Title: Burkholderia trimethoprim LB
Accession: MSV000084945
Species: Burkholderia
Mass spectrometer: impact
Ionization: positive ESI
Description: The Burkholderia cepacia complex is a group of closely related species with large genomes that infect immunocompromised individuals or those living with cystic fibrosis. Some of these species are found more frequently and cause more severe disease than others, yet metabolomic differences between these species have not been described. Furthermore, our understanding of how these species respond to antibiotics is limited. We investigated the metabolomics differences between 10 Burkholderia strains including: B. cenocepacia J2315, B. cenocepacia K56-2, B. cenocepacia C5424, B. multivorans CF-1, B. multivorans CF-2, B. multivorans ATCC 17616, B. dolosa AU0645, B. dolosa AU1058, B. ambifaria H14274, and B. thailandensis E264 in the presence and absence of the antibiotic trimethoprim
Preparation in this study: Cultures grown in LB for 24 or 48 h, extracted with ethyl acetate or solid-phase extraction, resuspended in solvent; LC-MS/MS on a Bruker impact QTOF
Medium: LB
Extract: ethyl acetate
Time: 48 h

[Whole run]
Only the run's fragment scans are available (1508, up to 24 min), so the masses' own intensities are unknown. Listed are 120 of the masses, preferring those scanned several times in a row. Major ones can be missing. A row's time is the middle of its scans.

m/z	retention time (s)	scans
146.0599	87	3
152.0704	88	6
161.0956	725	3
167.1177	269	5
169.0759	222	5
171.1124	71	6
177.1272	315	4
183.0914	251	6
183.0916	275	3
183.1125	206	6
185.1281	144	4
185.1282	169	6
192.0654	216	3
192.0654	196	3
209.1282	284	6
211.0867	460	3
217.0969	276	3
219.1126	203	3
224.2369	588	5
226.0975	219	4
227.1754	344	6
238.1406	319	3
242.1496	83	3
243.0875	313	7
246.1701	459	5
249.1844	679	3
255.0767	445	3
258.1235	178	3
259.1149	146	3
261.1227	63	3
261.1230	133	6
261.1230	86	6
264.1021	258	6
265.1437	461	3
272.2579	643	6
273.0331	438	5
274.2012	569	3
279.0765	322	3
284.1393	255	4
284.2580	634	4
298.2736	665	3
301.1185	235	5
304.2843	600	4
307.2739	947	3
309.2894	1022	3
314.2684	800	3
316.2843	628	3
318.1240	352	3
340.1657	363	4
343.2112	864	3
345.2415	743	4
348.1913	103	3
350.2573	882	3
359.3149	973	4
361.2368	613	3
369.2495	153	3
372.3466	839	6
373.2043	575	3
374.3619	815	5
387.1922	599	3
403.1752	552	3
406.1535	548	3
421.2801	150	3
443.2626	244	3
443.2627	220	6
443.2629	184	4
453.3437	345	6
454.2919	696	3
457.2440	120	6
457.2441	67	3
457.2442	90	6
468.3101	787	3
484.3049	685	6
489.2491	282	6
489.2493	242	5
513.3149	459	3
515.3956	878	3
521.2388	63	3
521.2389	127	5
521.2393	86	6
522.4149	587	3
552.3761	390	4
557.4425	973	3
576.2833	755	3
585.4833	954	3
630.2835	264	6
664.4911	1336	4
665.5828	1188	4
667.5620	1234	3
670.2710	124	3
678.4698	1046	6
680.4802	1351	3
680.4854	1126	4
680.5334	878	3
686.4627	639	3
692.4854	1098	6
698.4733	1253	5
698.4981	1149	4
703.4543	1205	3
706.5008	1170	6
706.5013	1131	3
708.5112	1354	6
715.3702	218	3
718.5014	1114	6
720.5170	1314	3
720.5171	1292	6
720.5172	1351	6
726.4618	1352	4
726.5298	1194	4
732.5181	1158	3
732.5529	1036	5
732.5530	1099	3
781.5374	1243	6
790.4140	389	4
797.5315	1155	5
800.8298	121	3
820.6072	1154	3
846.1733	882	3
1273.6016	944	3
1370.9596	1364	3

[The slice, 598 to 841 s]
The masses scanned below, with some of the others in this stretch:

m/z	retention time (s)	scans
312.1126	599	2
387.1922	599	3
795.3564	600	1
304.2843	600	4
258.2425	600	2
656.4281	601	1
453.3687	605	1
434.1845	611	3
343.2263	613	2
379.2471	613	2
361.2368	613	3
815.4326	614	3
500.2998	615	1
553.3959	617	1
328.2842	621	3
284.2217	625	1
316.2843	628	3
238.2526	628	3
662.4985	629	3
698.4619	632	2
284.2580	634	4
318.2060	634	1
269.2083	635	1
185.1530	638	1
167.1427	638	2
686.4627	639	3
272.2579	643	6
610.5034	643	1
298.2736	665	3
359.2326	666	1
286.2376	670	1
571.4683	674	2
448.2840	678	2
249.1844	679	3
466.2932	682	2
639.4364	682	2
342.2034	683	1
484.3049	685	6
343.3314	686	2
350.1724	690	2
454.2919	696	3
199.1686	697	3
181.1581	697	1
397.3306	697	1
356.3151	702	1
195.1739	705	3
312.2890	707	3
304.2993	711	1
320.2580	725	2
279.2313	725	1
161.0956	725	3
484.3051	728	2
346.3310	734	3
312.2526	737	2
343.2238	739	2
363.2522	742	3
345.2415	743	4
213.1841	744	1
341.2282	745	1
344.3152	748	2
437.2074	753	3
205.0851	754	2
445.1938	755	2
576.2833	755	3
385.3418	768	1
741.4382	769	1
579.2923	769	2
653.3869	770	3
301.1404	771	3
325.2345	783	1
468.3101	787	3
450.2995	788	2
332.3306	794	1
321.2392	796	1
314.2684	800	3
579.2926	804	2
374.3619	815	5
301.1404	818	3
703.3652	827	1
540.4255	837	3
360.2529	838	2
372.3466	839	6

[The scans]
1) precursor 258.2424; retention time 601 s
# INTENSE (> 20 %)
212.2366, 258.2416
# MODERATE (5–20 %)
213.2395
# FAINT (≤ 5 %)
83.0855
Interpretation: Assigned ions: 212.2366 C14H30N+, 83.0855 C6H11+. Likely formula C15H31NO2 ([M+H]+, ion C15H32NO2+). Estimated probability 1.00.
Candidates for C15H31NO2 [M+H]+, with the chance of each: 2-aminopentadecanoic acid, CCCCCCCCCCCCCC(N)C(=O)O, p=0.26; other, p=0.74

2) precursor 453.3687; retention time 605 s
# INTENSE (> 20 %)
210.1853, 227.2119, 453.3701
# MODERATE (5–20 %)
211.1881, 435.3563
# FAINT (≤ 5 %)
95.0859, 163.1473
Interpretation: Assigned ions: 435.3563 C26H47N2O3+, 227.2119 C13H27N2O+, 210.1853 C13H24NO+, 163.1473 C12H19+, 95.0859 C7H11+. Tentative composition C26H49N2O4+. Estimated probability 0.85.

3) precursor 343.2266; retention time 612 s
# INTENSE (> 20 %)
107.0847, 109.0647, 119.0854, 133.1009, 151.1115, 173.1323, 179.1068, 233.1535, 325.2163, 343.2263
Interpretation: Fragment formulas: 233.1535 C15H21O2+, 179.1068 C11H15O2+, 151.1115 C10H15O+. The ion is C22H31O3+. Estimated probability 1.00.

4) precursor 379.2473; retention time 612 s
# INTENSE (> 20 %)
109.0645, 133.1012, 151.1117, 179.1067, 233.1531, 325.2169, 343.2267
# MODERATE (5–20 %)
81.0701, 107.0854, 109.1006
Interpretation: Peaks explained: 343.2267 C22H31O3+, 325.2169 C22H29O2+, 179.1067 C11H15O2+, 151.1117 C10H15O+, 133.1012 C10H13+, 109.0645 C7H9O+. The ion is C22H35O5+. Estimated probability 1.00.

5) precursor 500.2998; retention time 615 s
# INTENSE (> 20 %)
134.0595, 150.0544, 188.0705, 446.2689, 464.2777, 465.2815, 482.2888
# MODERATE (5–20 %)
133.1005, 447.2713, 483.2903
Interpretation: Assigned ions: 464.2777 C29H38NO4+, 150.0544 C8H8NO2+. The ion is C29H42NO6+. Estimated probability 0.96.

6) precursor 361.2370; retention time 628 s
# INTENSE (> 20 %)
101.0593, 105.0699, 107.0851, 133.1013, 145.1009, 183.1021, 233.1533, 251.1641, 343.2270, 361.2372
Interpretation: Fragments: 343.2270 C22H31O3+, 251.1641 C15H23O3+, 233.1533 C15H21O2+, 107.0851 C8H11+. The ion is C22H33O4+. Estimated probability 0.99.

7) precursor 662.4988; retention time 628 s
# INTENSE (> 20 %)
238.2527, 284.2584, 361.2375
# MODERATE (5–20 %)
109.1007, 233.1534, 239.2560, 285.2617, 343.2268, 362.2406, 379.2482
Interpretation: Tentative formulas, best first: C39H68NO7+, score 0.71. Top candidate: [M+H]+ of C39H67NO7. Under C39H68NO7+: fragments: 361.2375 C22H33O4+, 284.2584 C17H34NO2+, 238.2527 C16H32N+.

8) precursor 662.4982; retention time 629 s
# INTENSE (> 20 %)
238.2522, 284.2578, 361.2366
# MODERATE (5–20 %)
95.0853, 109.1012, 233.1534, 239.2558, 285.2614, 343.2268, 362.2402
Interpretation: Tentative formulas, best first: C39H68NO7+, score 0.62. Top candidate: [M+H]+ of C39H67NO7. Under C39H68NO7+: fragments: 361.2366 C22H33O4+, 284.2578 C17H34NO2+, 238.2522 C16H32N+.

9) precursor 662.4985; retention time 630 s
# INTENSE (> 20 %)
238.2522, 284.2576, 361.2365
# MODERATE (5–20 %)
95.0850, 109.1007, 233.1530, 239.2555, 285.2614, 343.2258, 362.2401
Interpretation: Tentative formulas, best first: C39H68NO7+, score 0.65. Top candidate: [M+H]+ of C39H67NO7. Under C39H68NO7+: assigned product ions: 361.2365 C22H33O4+, 343.2258 C22H31O3+, 284.2576 C17H34NO2+, 238.2522 C16H32N+, 233.1530 C15H21O2+, 109.1007 C8H13+.

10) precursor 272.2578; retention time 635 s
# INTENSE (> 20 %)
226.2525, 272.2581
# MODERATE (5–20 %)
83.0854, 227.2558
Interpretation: Assigned product ions: 226.2525 C15H32N+, 83.0854 C6H11+. Tentatively 2-aminohexadecanoic acid, CCCCCCCCCCCCCCC(N)C(=O)O or a related isomer (C16H33NO2, [M+H]+). Estimated probability 0.53.

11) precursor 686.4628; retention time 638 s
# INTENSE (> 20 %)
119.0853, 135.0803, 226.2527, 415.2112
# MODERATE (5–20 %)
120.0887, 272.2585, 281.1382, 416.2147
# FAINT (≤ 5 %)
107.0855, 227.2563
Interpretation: Fragments with one fitting formula: 135.0803 C9H11O+, 119.0853 C9H11+.

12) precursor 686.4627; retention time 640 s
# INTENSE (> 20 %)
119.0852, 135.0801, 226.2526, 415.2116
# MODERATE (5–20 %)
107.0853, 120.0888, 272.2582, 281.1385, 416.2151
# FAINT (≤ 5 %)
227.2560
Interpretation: Fragments with one fitting formula: 119.0852 C9H11+, 107.0853 C8H11+.

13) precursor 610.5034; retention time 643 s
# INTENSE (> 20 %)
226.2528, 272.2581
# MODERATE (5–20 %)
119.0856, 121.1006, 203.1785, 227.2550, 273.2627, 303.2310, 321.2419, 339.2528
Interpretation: Peaks explained: 321.2419 C20H33O3+, 272.2581 C16H34NO2+, 226.2528 C15H32N+. Tentative composition C36H68NO6+. Estimated probability 0.53.

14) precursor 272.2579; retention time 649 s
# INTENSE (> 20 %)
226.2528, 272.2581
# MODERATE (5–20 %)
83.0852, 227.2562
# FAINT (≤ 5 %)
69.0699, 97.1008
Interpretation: Tentatively 2-aminohexadecanoic acid, CCCCCCCCCCCCCCC(N)C(=O)O or a related isomer (C16H33NO2, [M+H]+). Estimated probability 0.53. Class: Carboxylic acids and derivatives.

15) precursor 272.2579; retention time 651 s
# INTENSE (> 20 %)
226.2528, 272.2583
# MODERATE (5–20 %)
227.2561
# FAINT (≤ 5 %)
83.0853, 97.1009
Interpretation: Assigned ions: 226.2528 C15H32N+, 97.1009 C7H13+. Tentatively 2-aminohexadecanoic acid, CCCCCCCCCCCCCCC(N)C(=O)O or a related isomer (C16H33NO2, [M+H]+). Estimated probability 0.53.

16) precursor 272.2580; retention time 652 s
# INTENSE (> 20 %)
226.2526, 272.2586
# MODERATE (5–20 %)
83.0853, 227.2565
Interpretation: Tentatively 2-aminohexadecanoic acid, CCCCCCCCCCCCCCC(N)C(=O)O or a related isomer (C16H33NO2, [M+H]+). Estimated probability 0.53. Class: Carboxylic acids and derivatives.

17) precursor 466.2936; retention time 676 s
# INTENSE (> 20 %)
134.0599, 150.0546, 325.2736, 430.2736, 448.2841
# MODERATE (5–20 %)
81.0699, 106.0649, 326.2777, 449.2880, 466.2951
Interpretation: Fragment formulas: 448.2841 C22H43NO6P+, 325.2736 C20H37O3+, 150.0546 C8H8NO2+, 134.0599 C8H8NO+. Lipid: LPE 17:1 (C22H44NO7P, [M+H]+).

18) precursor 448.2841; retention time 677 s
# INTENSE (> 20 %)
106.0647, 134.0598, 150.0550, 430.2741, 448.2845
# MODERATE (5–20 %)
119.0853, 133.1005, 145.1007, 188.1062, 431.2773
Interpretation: Appears at about the same time as scan 17, and together they fit one molecule, C22H44NO7P, as [M+H]+ there and [M+H-H2O]+ here. Going by this scan only: Assigned product ions: 430.2741 C29H36NO2+, 150.0550 C8H8NO2+, 134.0598 C8H8NO+. Tentative composition C29H38NO3+. Estimated probability 0.69.

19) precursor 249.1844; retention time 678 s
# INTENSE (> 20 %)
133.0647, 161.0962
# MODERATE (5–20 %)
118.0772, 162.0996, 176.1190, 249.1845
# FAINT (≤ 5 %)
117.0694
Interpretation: Peaks explained: 161.0962 C11H13O+, 133.0647 C9H9O+. Likely formula C16H24O2 ([M+H]+, ion C16H25O2+). Estimated probability 0.89. Class: Organooxygen compounds.

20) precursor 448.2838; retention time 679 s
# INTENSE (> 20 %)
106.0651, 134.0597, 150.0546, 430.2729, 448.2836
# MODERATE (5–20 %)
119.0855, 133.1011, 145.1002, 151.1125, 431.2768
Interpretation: Appears at about the same time as scan 17, and the two masses fit one molecule, C22H44NO7P, as [M+H]+ there and [M+H-H2O]+ here. Without that clue: Fragments: 150.0546 C8H8NO2+, 134.0597 C8H8NO+. Tentative composition C29H38NO3+. Estimated probability 0.69.
Candidates for C29H37NO3 [M+H]+, with the chance of each: CC(=O)C=C1C=C(C2CCC3(C)C4CCC5C(C)(C)C(=O)C=CC56CC46CCC23C)C(O)=N1, p=0.10; other, p=0.90

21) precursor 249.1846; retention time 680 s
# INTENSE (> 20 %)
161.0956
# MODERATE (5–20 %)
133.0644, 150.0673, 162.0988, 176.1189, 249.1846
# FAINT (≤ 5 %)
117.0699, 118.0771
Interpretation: Fragment formulas: 161.0956 C11H13O+, 133.0644 C9H9O+, 117.0699 C9H9+. Likely formula C16H24O2 ([M+H]+, ion C16H25O2+). Estimated probability 0.89. Class: Organooxygen compounds.

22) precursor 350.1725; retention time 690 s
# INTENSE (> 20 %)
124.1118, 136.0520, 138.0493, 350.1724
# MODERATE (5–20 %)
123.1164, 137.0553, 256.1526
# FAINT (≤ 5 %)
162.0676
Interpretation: Tentative composition C20H25NNaO3+. Another ion of the same compound would help confirm this. Estimated probability 0.69.

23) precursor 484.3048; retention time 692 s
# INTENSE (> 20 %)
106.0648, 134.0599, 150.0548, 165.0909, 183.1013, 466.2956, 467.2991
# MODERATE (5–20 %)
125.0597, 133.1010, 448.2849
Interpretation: Peaks explained: 466.2956 C29H40NO4+, 150.0548 C8H8NO2+, 134.0599 C8H8NO+. The ion is C29H42NO5+. Estimated probability 0.95.

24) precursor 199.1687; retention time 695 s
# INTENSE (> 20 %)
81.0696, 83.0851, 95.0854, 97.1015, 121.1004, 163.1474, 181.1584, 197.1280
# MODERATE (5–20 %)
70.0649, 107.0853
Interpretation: Precursor loses H2O to 181.1584, 2 H2O to 163.1474. Fragments with one fitting formula: 97.1015 C7H13+, 95.0854 C7H11+, 83.0851 C6H11+, 81.0696 C6H9+.

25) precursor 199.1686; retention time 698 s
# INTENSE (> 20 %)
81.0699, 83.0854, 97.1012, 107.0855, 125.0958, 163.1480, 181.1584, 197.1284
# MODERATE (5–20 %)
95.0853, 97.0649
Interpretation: Precursor loses H2O to 181.1584, 2 H2O to 163.1480. Fragments with one fitting formula: 97.1012 C7H13+, 97.0649 C6H9O+, 95.0853 C7H11+, 83.0854 C6H11+, 81.0699 C6H9+.

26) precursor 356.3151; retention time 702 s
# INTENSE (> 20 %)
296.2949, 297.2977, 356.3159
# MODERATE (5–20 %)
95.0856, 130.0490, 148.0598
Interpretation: Fragment formulas: 296.2949 C19H38NO+, 130.0490 C5H8NO3+, 95.0856 C7H11+. Likely formula C21H41NO3 ([M+H]+, ion C21H42NO3+). Estimated probability 0.89.

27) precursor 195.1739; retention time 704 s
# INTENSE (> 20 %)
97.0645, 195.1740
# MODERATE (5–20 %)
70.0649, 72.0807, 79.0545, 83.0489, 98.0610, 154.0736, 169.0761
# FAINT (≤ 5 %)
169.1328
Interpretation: Fragments with one fitting formula: 79.0545 C6H7+.

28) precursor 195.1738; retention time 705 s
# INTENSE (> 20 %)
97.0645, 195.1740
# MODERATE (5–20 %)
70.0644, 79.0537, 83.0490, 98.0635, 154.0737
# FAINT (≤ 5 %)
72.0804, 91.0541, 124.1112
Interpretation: Peaks explained: 97.0645 C6H9O+, 91.0541 C7H7+, 83.0490 C5H7O+, 79.0537 C6H7+. Likely formula C13H22O ([M+H]+, ion C13H23O+). Estimated probability 0.90.

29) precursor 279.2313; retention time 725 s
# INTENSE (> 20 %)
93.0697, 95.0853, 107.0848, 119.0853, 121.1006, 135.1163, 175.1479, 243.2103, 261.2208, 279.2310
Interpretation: Assigned product ions: 261.2208 C18H29O+, 243.2103 C18H27+, 121.1006 C9H13+, 93.0697 C7H9+. The ion is C18H31O2+. Estimated probability 1.00.

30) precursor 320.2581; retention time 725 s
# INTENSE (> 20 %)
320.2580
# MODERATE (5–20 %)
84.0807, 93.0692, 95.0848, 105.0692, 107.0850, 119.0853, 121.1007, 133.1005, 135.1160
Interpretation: Fragments: 135.1160 C10H15+, 107.0850 C8H11+, 93.0692 C7H9+. The ion is C20H34NO2+. Estimated probability 1.00.

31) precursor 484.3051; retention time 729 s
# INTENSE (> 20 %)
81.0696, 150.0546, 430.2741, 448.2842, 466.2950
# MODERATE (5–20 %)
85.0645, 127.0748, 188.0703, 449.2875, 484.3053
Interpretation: Fragment formulas: 466.2950 C29H40NO4+, 150.0546 C8H8NO2+. The ion is C29H42NO5+. Estimated probability 0.99. Class: Prenol lipids.

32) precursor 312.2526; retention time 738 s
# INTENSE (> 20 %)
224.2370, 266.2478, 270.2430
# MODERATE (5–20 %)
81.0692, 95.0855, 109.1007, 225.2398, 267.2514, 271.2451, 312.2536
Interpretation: Assigned product ions: 270.2430 C16H32NO2+, 266.2478 C17H32NO+, 224.2370 C15H30N+, 109.1007 C8H13+, 95.0855 C7H11+, 81.0692 C6H9+. Likely formula C18H33NO3 ([M+H]+, ion C18H34NO3+). Estimated probability 0.75. Class: Carboxylic acids and derivatives.
Candidates for C18H33NO3 [M+H]+, with the chance of each: CCCCCCC=CCCCCCCC(NC(C)=O)C(=O)O (in silico), p=0.16; other, p=0.84

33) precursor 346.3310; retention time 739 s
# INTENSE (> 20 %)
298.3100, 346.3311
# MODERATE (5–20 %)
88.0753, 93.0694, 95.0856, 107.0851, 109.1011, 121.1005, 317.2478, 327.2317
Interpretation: Fragments: 298.3100 C19H40NO+, 121.1005 C9H13+, 107.0851 C8H11+, 88.0753 C4H10NO+. Tentative composition C20H44NO3+. Estimated probability 0.55.

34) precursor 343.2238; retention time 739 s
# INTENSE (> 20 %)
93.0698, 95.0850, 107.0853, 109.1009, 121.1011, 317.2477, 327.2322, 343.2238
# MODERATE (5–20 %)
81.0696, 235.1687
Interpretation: Assigned ions: 121.1011 C9H13+, 107.0853 C8H11+. Likely formula C20H32O3 ([M+Na]+, ion C20H32NaO3+). Estimated probability 0.93.

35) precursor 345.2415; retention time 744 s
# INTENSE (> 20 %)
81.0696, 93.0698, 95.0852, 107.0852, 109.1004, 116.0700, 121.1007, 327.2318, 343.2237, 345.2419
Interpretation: Tentative composition C22H33O3+. Estimated probability 0.54.

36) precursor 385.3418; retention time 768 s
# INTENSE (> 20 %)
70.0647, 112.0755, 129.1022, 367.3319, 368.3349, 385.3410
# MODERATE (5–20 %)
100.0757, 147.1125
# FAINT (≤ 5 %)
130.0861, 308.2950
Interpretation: Fragments: 367.3319 C22H43N2O2+, 129.1022 C6H13N2O+, 112.0755 C6H10NO+, 70.0647 C4H8N+. Likely formula C22H44N2O3 ([M+H]+, ion C22H45N2O3+). Estimated probability 0.95. Class: Carboxylic acids and derivatives.

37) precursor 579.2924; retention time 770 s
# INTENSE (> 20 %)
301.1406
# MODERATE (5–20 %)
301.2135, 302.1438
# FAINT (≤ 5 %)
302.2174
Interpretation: The ion is C32H44NaO8+. Estimated probability 0.91.

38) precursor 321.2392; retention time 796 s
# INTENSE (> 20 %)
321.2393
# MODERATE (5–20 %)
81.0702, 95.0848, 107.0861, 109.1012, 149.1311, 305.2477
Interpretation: Peaks explained: 109.1012 C8H13+, 95.0848 C7H11+, 81.0702 C6H9+. Tentative composition C18H34NaO3+. Estimated probability 0.62.
Candidates for C18H34O3 [M+Na]+, with the chance of each: FA 18:1+1O, CCCCCCCCC1OC1CCCCCCCC(=O)O, p=0.49; 12-Oxooctadecanoic acid, CCCCCCC(=O)CCCCCCCCCCC(=O)O, p=0.04; other, p=0.47

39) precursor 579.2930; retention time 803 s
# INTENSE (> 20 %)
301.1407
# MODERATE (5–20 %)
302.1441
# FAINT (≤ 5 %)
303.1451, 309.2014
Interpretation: The ion is C32H44NaO8+. Estimated probability 0.91.

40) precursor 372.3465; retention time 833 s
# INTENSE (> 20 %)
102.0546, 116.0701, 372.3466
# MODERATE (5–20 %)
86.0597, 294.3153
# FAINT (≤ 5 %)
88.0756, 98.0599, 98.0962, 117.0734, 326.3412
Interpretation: Assigned ions: 294.3153 C20H40N+, 116.0701 C5H10NO2+, 102.0546 C4H8NO2+, 86.0597 C4H8NO+. Likely formula C22H45NO3 ([M+H]+, ion C22H46NO3+). Estimated probability 0.97.
Candidates for C22H45NO3 [M+H]+, with the chance of each: CCCCCCCCCCCCCCCCCCNC(C(=O)O)C(C)O, p=0.37; CCCCCCCCCCCCCCCCCC[N+](C)([O-])CCC(=O)O (in silico), p=0.03; other, p=0.60

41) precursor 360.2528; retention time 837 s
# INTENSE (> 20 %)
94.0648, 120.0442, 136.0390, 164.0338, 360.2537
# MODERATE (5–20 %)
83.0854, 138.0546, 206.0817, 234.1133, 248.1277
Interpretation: Fragment formulas: 164.0338 C8H6NO3+, 120.0442 C7H6NO+. C22H34NO3+ fits the precursor's mass; [M+H]+ of C22H33NO3. Structure not assigned.

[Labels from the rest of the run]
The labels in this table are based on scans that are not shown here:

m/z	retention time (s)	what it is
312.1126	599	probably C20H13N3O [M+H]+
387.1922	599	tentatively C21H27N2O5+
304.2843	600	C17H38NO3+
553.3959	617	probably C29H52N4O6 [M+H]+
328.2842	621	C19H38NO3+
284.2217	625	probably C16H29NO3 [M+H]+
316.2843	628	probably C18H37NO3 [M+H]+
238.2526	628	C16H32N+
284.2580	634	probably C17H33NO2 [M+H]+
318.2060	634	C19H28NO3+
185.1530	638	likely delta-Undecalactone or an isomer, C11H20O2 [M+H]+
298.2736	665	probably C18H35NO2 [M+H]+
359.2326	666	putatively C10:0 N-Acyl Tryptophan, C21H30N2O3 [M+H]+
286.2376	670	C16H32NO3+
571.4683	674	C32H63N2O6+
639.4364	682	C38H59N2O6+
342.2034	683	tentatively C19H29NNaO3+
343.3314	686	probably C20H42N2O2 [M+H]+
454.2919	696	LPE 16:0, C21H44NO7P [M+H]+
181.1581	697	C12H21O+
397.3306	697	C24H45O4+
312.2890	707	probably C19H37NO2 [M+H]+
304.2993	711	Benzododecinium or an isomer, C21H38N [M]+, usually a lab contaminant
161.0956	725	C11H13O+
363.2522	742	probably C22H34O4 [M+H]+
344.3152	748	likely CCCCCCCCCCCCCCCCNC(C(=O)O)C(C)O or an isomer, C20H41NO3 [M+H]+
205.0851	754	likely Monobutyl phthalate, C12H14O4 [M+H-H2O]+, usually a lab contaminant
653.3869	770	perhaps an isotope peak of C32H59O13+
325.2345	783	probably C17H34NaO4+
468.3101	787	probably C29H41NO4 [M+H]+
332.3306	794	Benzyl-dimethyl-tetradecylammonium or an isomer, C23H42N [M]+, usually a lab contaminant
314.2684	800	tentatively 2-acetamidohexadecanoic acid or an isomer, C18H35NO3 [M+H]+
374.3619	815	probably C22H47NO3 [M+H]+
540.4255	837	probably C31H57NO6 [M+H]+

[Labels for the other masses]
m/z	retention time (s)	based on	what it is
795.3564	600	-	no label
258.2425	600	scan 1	probably C15H31NO2 [M+H]+
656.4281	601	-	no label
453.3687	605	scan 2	tentatively C26H49N2O4+
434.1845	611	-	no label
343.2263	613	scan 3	C22H31O3+
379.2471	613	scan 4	C22H35O5+
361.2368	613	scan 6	C22H33O4+
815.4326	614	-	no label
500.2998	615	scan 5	C29H42NO6+
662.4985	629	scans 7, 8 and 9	no label
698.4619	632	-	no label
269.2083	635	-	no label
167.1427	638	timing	probably [M+H-H2O]+ of the molecule that gives 185.1530 (likely delta-Undecalactone or an isomer)
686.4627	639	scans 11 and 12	no label
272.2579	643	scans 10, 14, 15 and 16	tentatively 2-aminohexadecanoic acid or an isomer, C16H33NO2 [M+H]+
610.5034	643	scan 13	tentatively C36H68NO6+
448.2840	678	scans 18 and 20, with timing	tentatively C29H38NO3+, though it may just be [M+H-H2O]+ of the molecule that gives 466.2932 (LPE 17:1)
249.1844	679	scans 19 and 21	probably C16H24O2 [M+H]+
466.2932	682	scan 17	LPE 17:1, C22H44NO7P [M+H]+
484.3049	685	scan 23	C29H42NO5+
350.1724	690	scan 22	tentatively C20H25NNaO3+
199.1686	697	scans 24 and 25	no label
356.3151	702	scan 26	probably C21H41NO3 [M+H]+
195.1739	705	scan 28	probably C13H22O [M+H]+
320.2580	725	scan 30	C20H34NO2+
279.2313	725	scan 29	C18H31O2+
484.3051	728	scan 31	C29H42NO5+
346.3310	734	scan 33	tentatively C20H44NO3+
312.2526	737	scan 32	probably C18H33NO3 [M+H]+
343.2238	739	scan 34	probably C20H32O3 [M+Na]+
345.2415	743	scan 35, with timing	probably [M+H-H2O]+ of the molecule that gives 363.2522 (C22H34O4)
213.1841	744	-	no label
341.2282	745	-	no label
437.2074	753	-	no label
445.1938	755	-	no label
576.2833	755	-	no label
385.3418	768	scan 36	probably C22H44N2O3 [M+H]+
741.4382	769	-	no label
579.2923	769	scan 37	C32H44NaO8+
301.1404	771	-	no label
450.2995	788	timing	probably [M+H-H2O]+ of the molecule that gives 468.3101 (C29H41NO4)
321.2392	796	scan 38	tentatively C18H34NaO3+
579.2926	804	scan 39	C32H44NaO8+
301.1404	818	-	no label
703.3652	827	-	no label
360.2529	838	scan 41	probably C22H33NO3 [M+H]+
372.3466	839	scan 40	probably C22H45NO3 [M+H]+

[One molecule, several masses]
- At 638 s, 2 masses probably come from one molecule, likely delta-Undecalactone or an isomer (C11H20O2): 185.1530 [M+H]+ and 167.1427 [M+H-H2O]+.
- At 742 s, 2 masses probably come from one molecule, C22H34O4: 363.2522 [M+H]+ and 345.2415 [M+H-H2O]+.
- At 787 s, 2 masses probably come from one molecule, C29H41NO4: 468.3101 [M+H]+ and 450.2995 [M+H-H2O]+.